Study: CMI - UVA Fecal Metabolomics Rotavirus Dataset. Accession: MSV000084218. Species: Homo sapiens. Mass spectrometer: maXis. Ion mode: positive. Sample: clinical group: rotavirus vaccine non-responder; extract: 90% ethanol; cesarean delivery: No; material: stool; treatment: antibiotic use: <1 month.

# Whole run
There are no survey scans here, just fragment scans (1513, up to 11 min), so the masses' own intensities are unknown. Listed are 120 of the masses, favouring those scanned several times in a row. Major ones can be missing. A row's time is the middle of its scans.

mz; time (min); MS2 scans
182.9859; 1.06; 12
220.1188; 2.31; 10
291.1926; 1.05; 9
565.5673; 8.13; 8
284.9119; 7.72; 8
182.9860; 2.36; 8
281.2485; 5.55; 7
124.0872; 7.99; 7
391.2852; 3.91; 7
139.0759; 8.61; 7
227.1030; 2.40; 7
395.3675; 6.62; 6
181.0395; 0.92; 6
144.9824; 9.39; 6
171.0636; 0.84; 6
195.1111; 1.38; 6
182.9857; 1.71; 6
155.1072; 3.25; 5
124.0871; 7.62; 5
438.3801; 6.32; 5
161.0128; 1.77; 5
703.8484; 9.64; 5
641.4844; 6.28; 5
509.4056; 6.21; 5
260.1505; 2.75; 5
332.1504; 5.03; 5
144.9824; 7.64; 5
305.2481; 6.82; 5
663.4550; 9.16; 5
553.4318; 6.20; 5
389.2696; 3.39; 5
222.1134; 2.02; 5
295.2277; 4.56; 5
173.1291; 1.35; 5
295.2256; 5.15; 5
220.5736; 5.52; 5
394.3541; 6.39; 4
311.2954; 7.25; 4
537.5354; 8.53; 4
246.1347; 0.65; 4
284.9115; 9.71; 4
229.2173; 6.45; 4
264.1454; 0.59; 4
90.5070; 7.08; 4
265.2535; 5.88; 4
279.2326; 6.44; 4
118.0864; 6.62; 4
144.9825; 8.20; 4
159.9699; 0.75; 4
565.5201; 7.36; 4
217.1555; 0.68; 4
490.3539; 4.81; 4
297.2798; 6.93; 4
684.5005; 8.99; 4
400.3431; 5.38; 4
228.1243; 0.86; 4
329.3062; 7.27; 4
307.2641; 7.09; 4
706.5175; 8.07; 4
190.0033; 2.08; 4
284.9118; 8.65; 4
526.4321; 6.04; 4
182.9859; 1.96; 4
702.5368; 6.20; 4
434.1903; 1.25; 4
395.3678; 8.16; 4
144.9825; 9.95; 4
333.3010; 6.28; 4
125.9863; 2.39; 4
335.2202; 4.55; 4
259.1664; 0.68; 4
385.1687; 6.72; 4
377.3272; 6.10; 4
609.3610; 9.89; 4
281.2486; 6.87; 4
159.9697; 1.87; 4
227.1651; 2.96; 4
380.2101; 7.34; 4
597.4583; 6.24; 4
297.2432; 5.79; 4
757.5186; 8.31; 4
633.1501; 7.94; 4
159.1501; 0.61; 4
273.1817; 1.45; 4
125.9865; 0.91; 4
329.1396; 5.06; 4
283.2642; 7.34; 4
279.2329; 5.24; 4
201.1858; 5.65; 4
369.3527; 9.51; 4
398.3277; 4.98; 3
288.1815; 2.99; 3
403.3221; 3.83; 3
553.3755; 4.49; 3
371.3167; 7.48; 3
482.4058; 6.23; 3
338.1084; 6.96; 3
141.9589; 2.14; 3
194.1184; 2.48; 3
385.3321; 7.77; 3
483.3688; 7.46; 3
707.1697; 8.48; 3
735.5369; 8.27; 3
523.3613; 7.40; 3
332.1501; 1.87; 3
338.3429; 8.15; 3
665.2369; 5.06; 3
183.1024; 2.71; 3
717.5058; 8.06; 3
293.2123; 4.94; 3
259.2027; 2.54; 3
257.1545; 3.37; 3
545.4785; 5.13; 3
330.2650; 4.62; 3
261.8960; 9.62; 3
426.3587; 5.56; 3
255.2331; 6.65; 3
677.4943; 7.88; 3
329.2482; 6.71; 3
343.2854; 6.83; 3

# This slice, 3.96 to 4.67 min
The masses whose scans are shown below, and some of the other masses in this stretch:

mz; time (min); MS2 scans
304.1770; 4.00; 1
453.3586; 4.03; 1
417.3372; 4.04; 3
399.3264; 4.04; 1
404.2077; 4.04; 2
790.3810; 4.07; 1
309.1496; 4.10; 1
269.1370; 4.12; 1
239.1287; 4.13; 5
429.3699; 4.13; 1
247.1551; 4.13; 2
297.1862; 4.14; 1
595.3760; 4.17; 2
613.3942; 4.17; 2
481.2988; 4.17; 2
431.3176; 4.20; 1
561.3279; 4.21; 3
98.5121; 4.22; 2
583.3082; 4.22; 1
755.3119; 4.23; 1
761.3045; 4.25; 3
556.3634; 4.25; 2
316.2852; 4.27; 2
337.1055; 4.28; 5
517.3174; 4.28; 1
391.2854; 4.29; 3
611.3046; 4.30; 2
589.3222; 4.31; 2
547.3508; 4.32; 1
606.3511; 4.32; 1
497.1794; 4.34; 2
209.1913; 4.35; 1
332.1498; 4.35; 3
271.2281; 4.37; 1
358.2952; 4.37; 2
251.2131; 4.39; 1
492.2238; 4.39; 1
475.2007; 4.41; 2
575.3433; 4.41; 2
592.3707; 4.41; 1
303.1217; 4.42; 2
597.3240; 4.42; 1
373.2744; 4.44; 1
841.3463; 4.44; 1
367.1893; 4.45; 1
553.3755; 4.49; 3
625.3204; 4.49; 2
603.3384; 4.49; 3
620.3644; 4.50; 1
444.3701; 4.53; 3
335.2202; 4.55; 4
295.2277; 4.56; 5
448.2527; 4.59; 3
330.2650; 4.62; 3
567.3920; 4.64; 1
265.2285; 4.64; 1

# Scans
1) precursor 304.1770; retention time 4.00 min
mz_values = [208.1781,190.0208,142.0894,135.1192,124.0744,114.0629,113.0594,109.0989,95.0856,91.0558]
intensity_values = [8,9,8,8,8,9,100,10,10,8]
Best ion formula, uncertain: C14H26NO6+. This scan alone may not settle the call.
Annotated peaks: 113.0594: C6H9O2+; 95.0856: C7H11+
Ranked candidates for C14H22O6 [M+NH4]+: C=C(C)C(=O)OCCOCCOCCOC(=O)C(=C)C (28%); none of these (72%)

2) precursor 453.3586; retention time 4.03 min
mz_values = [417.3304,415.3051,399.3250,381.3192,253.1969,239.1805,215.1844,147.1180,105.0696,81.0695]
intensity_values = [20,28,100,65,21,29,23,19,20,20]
Composition C27H49O5+; not identified further.

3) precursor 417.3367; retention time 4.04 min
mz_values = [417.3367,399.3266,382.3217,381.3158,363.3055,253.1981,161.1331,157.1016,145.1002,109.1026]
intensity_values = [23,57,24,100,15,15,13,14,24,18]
C27H45O3+; most likely C27H48O5 as [M+H-2H2O]+. No structure assigned. Likely class: Steroids and steroid derivatives.
Annotated peaks: 417.3367: precursor; 399.3266: C27H43O2+ loss of H2O; 381.3158: C27H41O+ loss of 2 H2O; 363.3055: C27H39+ loss of 3 H2O; 161.1331: C12H17+; 157.1016: C12H13+
Ranked candidates for C27H48O5 [M+H-2H2O]+: CC(CO)CC(O)CC(C)C1CCC2C3C(O)CC4CC(O)CCC4(C)C3CC(O)C12C (6%); Latimerol, CC(CCCC(CO)CO)C1CCC2C3C(O)CC4CC(O)CCC4(C)C3CC(O)C12C (5%); 5beta-Bufol, CC(CCCC(C)(O)CO)C1CCC2C3C(O)CC4CC(O)CCC4(C)C3CC(O)C12C (4%); none of these (85%)

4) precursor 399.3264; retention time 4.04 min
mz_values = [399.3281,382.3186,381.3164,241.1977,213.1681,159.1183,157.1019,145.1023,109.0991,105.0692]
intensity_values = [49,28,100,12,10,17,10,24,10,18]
Composition C27H43O2+; not identified further. Likely class: Steroids and steroid derivatives.
Annotated peaks: 399.3281: precursor; 381.3164: C27H41O+ loss of H2O; 157.1019: C12H13+; 145.1023: C11H13+; 105.0692: C8H9+

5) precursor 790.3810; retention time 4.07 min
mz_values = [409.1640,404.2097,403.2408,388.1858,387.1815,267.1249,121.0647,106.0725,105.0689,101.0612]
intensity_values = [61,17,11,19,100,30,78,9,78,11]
Best ion formula, uncertain: C44H56NO12+. This ion alone may not settle the call.

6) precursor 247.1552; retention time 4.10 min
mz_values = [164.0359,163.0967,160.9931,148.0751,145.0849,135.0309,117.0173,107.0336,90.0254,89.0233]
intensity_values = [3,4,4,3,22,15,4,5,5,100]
C12H23O5+; most likely C12H22O5 as [M+H]+. No structure assigned. This scan alone may not settle the call.
Annotated peaks: 163.0967: C7H15O4+ loss of C5H8O; 107.0336: C3H7O4+; 89.0233: C3H5O3+
Ranked candidates for C12H22O5 [M+H]+: dibutyl (s)-malate, CCCCOC(=O)CC(O)C(=O)OCCCC (17%); butyl 2-(2-butoxy-2-oxoethoxy)acetate, CCCCOC(=O)COCC(=O)OCCCC (5%); none of these (78%)

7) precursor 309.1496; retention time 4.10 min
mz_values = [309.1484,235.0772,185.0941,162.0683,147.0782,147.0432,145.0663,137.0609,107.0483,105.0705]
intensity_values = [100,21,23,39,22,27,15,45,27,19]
Best ion formula, uncertain: C20H21O3+. This scan alone may not settle the call.

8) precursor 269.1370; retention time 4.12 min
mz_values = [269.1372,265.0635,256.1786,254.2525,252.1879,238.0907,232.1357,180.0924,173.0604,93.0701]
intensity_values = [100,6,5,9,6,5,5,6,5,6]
Comes out with scan 6, and the two masses fit one molecule, C12H22O5, as [M+H]+ there and [M+Na]+ here. That would make the ion C12H22NaO5+.

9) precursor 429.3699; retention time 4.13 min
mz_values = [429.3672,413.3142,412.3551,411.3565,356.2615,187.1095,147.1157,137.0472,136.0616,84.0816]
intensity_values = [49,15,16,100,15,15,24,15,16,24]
Low-mass fragments fit 84.0816 C5H10N+.

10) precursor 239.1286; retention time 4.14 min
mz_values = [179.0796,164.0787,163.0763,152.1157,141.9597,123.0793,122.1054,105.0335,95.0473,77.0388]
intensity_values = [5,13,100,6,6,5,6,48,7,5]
C13H19O4+; most likely C13H18O4 as [M+H]+. No structure assigned. Likely class: Benzene and substituted derivatives. This scan alone may not settle the call.
Annotated peaks: 163.0763: C10H11O2+ loss of C3H8O2; 105.0335: C7H5O+; 77.0388: C6H5+

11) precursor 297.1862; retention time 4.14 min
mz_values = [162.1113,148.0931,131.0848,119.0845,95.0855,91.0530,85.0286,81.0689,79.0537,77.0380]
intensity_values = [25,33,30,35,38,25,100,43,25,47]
Best ion formula, uncertain: C20H25O2+. Much of the strong signal is not assigned to this ion.

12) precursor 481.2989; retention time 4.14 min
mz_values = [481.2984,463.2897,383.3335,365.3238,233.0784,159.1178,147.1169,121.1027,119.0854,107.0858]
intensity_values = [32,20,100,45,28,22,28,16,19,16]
Low-mass fragments fit 159.1178 C12H15+, 147.1169 C11H15+, 119.0854 C9H11+, 107.0858 C8H11+.

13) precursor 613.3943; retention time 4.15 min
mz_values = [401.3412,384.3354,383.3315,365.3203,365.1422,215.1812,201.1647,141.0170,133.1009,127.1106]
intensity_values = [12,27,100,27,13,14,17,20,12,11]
Composition C33H57O10+; not identified further. This scan alone may not settle the call.
Annotated peaks: 401.3412: C27H45O2+; 383.3315: C27H43O+; 201.1647: C15H21+; 133.1009: C10H13+
Ranked candidates for C33H56O10 [M+H]+: cholestane-3,7,12,25-tetrol-3-glucuronide, CC(CCCC(C)(C)O)C1CCC2C3C(O)CC4CC(OC5OC(C(=O)O)C(O)C(O)C5O)CCC4(C)C3CC(O)C12C (16%); none of these (84%)

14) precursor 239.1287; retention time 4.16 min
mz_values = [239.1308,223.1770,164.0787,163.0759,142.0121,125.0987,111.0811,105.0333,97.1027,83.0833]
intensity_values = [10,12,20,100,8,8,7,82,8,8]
C13H19O4+; most likely C13H18O4 as [M+H]+. No structure assigned. Likely class: Benzene and substituted derivatives.
Annotated peaks: 239.1308: precursor; 163.0759: C10H11O2+ loss of C3H8O2; 111.0811: C7H11O+; 105.0333: C7H5O+

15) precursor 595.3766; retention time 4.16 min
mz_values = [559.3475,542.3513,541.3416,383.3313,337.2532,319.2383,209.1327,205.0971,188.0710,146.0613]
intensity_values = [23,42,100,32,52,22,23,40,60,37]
[M+H]+ of C35H50N2O6; best candidate, uncertain: Trp-CA, CC(CCC(=O)NC(Cc1c[nH]c2ccccc12)C(=O)O)C1CCC2C3C(O)CC4CC(O)CCC4(C)C3CC(O)C12C. Likely class: Steroids and steroid derivatives.
Annotated peaks: 542.3513: C35H46N2O3+•; 541.3416: C32H47NO6+•; 383.3313: C27H43O+; 337.2532: C24H33O+; 319.2383: C19H31N2O2+; 209.1327: C16H17+; 205.0971: C11H13N2O2+; 188.0710: C11H10NO2+; 146.0613: C9H8NO+
Ranked candidates for C35H50N2O6 [M+H]+: Trp-CA, CC(CCC(=O)NC(Cc1c[nH]c2ccccc12)C(=O)O)C1CCC2C3C(O)CC4CC(O)CCC4(C)C3CC(O)C12C (55%); CC(CCC(=O)n1cc(CC(N)C(=O)O)c2ccccc21)C1CCC2C3C(O)CC4CC(O)CCC4(C)C3CC(O)C12C (4%); none of these (41%)

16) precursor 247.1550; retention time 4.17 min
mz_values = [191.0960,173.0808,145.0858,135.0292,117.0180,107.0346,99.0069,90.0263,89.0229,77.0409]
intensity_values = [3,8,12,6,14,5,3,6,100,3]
Likely dibutyl (s)-malate, CCCCOC(=O)CC(O)C(=O)OCCCC (C12H22O5, [M+H]+).
Annotated peaks: 173.0808: C8H13O4+ loss of C4H10O; 145.0858: C7H13O3+; 135.0292: C4H7O5+; 117.0180: C4H5O4+; 107.0346: C3H7O4+; 89.0229: C3H5O3+
Ranked candidates for C12H22O5 [M+H]+: dibutyl (s)-malate, CCCCOC(=O)CC(O)C(=O)OCCCC (73%); none of these (27%)

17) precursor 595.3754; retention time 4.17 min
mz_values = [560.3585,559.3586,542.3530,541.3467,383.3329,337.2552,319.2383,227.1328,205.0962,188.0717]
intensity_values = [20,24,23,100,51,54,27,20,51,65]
Composition C35H51N2O6+; not identified further.

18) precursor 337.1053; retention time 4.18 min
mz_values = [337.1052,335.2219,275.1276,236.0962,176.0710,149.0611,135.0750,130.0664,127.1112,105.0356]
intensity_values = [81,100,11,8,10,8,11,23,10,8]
Best ion formula, uncertain: C18H18NaO5+. This scan alone may not settle the call. Much of the strong signal is not assigned to this ion.

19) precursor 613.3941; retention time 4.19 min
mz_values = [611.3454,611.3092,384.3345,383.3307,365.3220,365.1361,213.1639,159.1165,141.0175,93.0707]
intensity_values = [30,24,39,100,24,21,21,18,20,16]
Best ion formula, uncertain: C33H57O10+. This scan alone may not settle the call.

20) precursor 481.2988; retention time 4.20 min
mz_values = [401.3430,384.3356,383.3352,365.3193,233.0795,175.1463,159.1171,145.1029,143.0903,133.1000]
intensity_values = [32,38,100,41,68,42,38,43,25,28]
Low-mass fragments fit 159.1171 C12H15+.

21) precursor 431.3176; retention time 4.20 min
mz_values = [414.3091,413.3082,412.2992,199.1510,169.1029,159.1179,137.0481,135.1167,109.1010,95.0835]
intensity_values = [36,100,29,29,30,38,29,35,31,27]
Composition C27H43O4+; not identified further. Much of the strong signal is not assigned to this ion.

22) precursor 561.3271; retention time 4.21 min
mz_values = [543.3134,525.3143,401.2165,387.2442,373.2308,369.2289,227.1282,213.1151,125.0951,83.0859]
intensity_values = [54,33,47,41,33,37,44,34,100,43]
Composition C28H49O11+; not identified further. This scan alone may not settle the call.

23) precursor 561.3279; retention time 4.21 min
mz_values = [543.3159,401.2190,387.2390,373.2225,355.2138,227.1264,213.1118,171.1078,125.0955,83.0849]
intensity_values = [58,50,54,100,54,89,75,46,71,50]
Composition C28H49O11+; not identified further. This scan alone may not settle the call.

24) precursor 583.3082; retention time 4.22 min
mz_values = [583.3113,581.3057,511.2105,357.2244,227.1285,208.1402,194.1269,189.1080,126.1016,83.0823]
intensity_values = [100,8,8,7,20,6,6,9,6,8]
No annotation.

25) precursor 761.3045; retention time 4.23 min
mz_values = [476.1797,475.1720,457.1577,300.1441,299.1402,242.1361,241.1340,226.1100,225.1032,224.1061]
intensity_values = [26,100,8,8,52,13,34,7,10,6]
Best ion formula, uncertain: C39H45N4O12+.
Annotated peaks: 476.1797: C23H28N2O9+•; 475.1720: C23H27N2O9+; 457.1577: C18H25N4O10+; 299.1402: C17H19N2O3+; 241.1340: C15H17N2O+; 225.1032: C14H13N2O+
Ranked candidates for C39H44N4O12 [M+H]+: Bilirubin glucuronide, C=CC1=C(C)C(=Cc2[nH]c(Cc3[nH]c(C=C4NC(=O)C(C)=C4C=C)c(C)c3CCC(=O)O)c(CCC(=O)OC3OC(C(=O)O)C(O)C(O)C3O)c2C)NC1=O (16%); C=CC1=C(C)C(=Cc2[nH]c(Cc3c(CCC(=O)O)c(C)c(C=C4NC(=O)C(C)=C4C=C)n3C3OC(C(=O)O)C(O)C(O)C3O)c(CCC(=O)O)c2C)NC1=O (in silico) (6%); mono(glucosyluronic acid)bilirubin, C=CC1=C(C)C(=Cc2[nH]c(Cc3[nH]c(C=C4NC(=O)C(C)=C4C=C)c(C)c3CCC(=O)OC3OC(C(=O)O)C(O)C(O)C3O)c(CCC(=O)O)c2C)NC1=O (5%); C=CC1=C(C)C(=Cc2[nH]c(Cc3[nH]c(C=C4NC(=O)C(C)=C4C=C)c(C)c3CCC(=O)O)c(CCC(=O)OC3C(O)C(O)OC(C(=O)O)C3O)c2C)NC1=O (3%); none of these (70%)

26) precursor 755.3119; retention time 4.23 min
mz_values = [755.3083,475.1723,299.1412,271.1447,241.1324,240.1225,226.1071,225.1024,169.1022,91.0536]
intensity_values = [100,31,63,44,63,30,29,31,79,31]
Low-mass fragments fit 169.1022 C13H13+.

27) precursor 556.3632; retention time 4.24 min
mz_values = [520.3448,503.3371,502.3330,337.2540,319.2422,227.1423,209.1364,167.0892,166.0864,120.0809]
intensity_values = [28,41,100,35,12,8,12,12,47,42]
Tentative: Phe-CA (C33H49NO6, [M+H]+), CC(CCC(=O)NC(Cc1ccccc1)C(=O)O)C1CCC2C3C(O)CC4CC(O)CCC4(C)C3CC(O)C12C, or a close isomer.
Annotated peaks: 520.3448: C33H46NO4+ loss of 2 H2O; 502.3330: C33H44NO3+ loss of 3 H2O; 337.2540: C24H33O+; 319.2422: C24H31+; 166.0864: C9H12NO2+; 120.0809: C8H10N+

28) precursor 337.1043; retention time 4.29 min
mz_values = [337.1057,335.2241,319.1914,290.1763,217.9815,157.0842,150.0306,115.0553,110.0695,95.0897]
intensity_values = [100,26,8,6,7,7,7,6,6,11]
Low-mass fragments fit 150.0306 C6H4N3O2+.

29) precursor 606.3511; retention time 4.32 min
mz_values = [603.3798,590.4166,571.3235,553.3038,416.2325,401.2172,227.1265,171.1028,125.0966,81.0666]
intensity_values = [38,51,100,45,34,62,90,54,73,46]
Composition C29H52NO12+; not identified further. This scan alone may not settle the call.

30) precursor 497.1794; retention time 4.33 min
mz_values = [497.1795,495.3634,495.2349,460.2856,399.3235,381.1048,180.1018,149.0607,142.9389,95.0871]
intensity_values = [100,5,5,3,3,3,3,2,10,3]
Best ion formula, uncertain: C25H30NaO9+. This scan alone may not settle the call.

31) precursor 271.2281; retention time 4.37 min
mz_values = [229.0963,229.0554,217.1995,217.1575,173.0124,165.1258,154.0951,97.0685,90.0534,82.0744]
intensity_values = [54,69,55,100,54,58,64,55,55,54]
Composition C16H31O3+; not identified further. This scan alone may not settle the call. Much of the strong signal is not assigned to this ion.

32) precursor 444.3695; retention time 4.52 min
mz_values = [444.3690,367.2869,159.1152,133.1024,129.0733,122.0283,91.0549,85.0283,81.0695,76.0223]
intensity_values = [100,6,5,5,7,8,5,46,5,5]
Level 3: CAR 18:0;O | C25H49NO5 | [M+H]+.
Annotated peaks: 444.3690: precursor; 133.1024: C10H13+; 91.0549: C7H7+; 85.0283: C4H5O2+; 81.0695: C6H9+

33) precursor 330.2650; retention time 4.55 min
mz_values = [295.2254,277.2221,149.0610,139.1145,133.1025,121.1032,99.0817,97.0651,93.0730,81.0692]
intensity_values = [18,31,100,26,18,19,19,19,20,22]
Composition C18H36NO4+; not identified further.
Annotated peaks: 149.0610: C9H9O2+; 133.1025: C10H13+; 99.0817: C6H11O+; 97.0651: C6H9O+; 81.0692: C6H9+

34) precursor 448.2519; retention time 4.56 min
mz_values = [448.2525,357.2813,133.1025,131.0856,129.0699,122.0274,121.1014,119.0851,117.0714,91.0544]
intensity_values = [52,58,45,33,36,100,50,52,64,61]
Best ion formula, uncertain: C25H38NO4S+. This scan alone may not settle the call.

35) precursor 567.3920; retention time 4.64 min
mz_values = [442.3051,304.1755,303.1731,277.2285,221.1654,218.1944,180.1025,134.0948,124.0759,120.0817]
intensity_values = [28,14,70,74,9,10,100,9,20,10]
Low-mass fragments fit 124.0759 C7H10NO+, 120.0817 C8H10N+.

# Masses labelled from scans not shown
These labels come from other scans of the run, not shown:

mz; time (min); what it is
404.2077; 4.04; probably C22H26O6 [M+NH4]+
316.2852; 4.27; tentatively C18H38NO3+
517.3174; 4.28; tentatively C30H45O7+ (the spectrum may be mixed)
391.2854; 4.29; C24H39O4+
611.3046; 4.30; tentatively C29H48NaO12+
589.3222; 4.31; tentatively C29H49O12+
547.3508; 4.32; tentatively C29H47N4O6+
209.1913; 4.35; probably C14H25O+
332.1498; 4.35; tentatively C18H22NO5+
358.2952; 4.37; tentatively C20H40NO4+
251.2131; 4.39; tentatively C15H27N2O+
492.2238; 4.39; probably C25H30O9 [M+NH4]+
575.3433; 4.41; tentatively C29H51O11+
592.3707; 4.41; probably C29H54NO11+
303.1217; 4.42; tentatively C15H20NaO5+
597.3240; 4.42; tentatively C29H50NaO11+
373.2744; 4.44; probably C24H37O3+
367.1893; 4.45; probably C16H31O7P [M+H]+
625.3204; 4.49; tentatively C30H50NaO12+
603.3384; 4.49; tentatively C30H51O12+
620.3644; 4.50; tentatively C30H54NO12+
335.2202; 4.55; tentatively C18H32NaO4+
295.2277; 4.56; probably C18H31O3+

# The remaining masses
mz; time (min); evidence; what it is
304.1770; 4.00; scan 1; tentatively C14H26NO6+
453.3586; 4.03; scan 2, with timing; probably [M+H]+ of the molecule that gives 417.3372 (C27H48O5)
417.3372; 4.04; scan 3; probably C27H48O5 [M+H-2H2O]+
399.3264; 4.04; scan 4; C27H43O2+
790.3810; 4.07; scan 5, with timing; probably [2M+NH4]+ of the molecule that gives 404.2077 (C22H26O6)
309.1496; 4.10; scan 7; tentatively C20H21O3+
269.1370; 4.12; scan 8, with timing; probably [M+Na]+ of the molecule that gives 247.1551 (likely dibutyl (s)-malate), usually a lab contaminant
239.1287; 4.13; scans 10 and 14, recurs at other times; probably C13H18O4 [M+H]+ (perhaps background, or a peak's tail)
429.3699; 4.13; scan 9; unassigned
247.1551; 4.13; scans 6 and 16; likely dibutyl (s)-malate, C12H22O5 [M+H]+, usually a lab contaminant
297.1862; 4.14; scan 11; tentatively C20H25O2+ (the spectrum may be mixed)
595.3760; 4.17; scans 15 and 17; tentatively Trp-CA, C35H50N2O6 [M+H]+
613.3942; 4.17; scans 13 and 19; probably C33H57O10+
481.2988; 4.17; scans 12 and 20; unassigned
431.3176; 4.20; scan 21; probably C27H43O4+ (the spectrum may be mixed)
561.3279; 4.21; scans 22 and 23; probably C28H49O11+
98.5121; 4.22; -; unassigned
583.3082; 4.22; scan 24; unassigned
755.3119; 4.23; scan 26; unassigned
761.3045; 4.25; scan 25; tentatively C39H45N4O12+
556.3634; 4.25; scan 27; tentatively Phe-CA or an isomer, C33H49NO6 [M+H]+
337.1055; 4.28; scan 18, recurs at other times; tentatively C18H18NaO5+ (the spectrum may be mixed) (perhaps background, or a peak's tail)
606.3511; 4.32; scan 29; probably C29H52NO12+
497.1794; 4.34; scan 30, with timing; probably [M+Na]+ of the molecule that gives 492.2238 (C25H30O9)
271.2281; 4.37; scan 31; probably C16H31O3+ (the spectrum may be mixed)
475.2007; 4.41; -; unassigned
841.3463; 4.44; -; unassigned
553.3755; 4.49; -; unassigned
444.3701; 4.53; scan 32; CAR 18:0;O, C25H49NO5 [M+H]+
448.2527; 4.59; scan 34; tentatively C25H38NO4S+
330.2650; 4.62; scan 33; C18H36NO4+
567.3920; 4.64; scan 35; unassigned
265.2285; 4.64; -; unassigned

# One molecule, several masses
- At 4.04 min, 2 masses probably come from one molecule, C27H48O5: 417.3372 [M+H-2H2O]+ and 453.3586 [M+H]+.
- At 4.04 min, 2 masses probably come from one molecule, C22H26O6: 404.2077 [M+NH4]+ and 790.3810 [2M+NH4]+.
- At 4.13 min, 2 masses probably come from one molecule, likely dibutyl (s)-malate (C12H22O5), usually a lab contaminant: 247.1551 [M+H]+ and 269.1370 [M+Na]+.
- At 4.39 min, 2 masses probably come from one molecule, C25H30O9: 492.2238 [M+NH4]+ and 497.1794 [M+Na]+.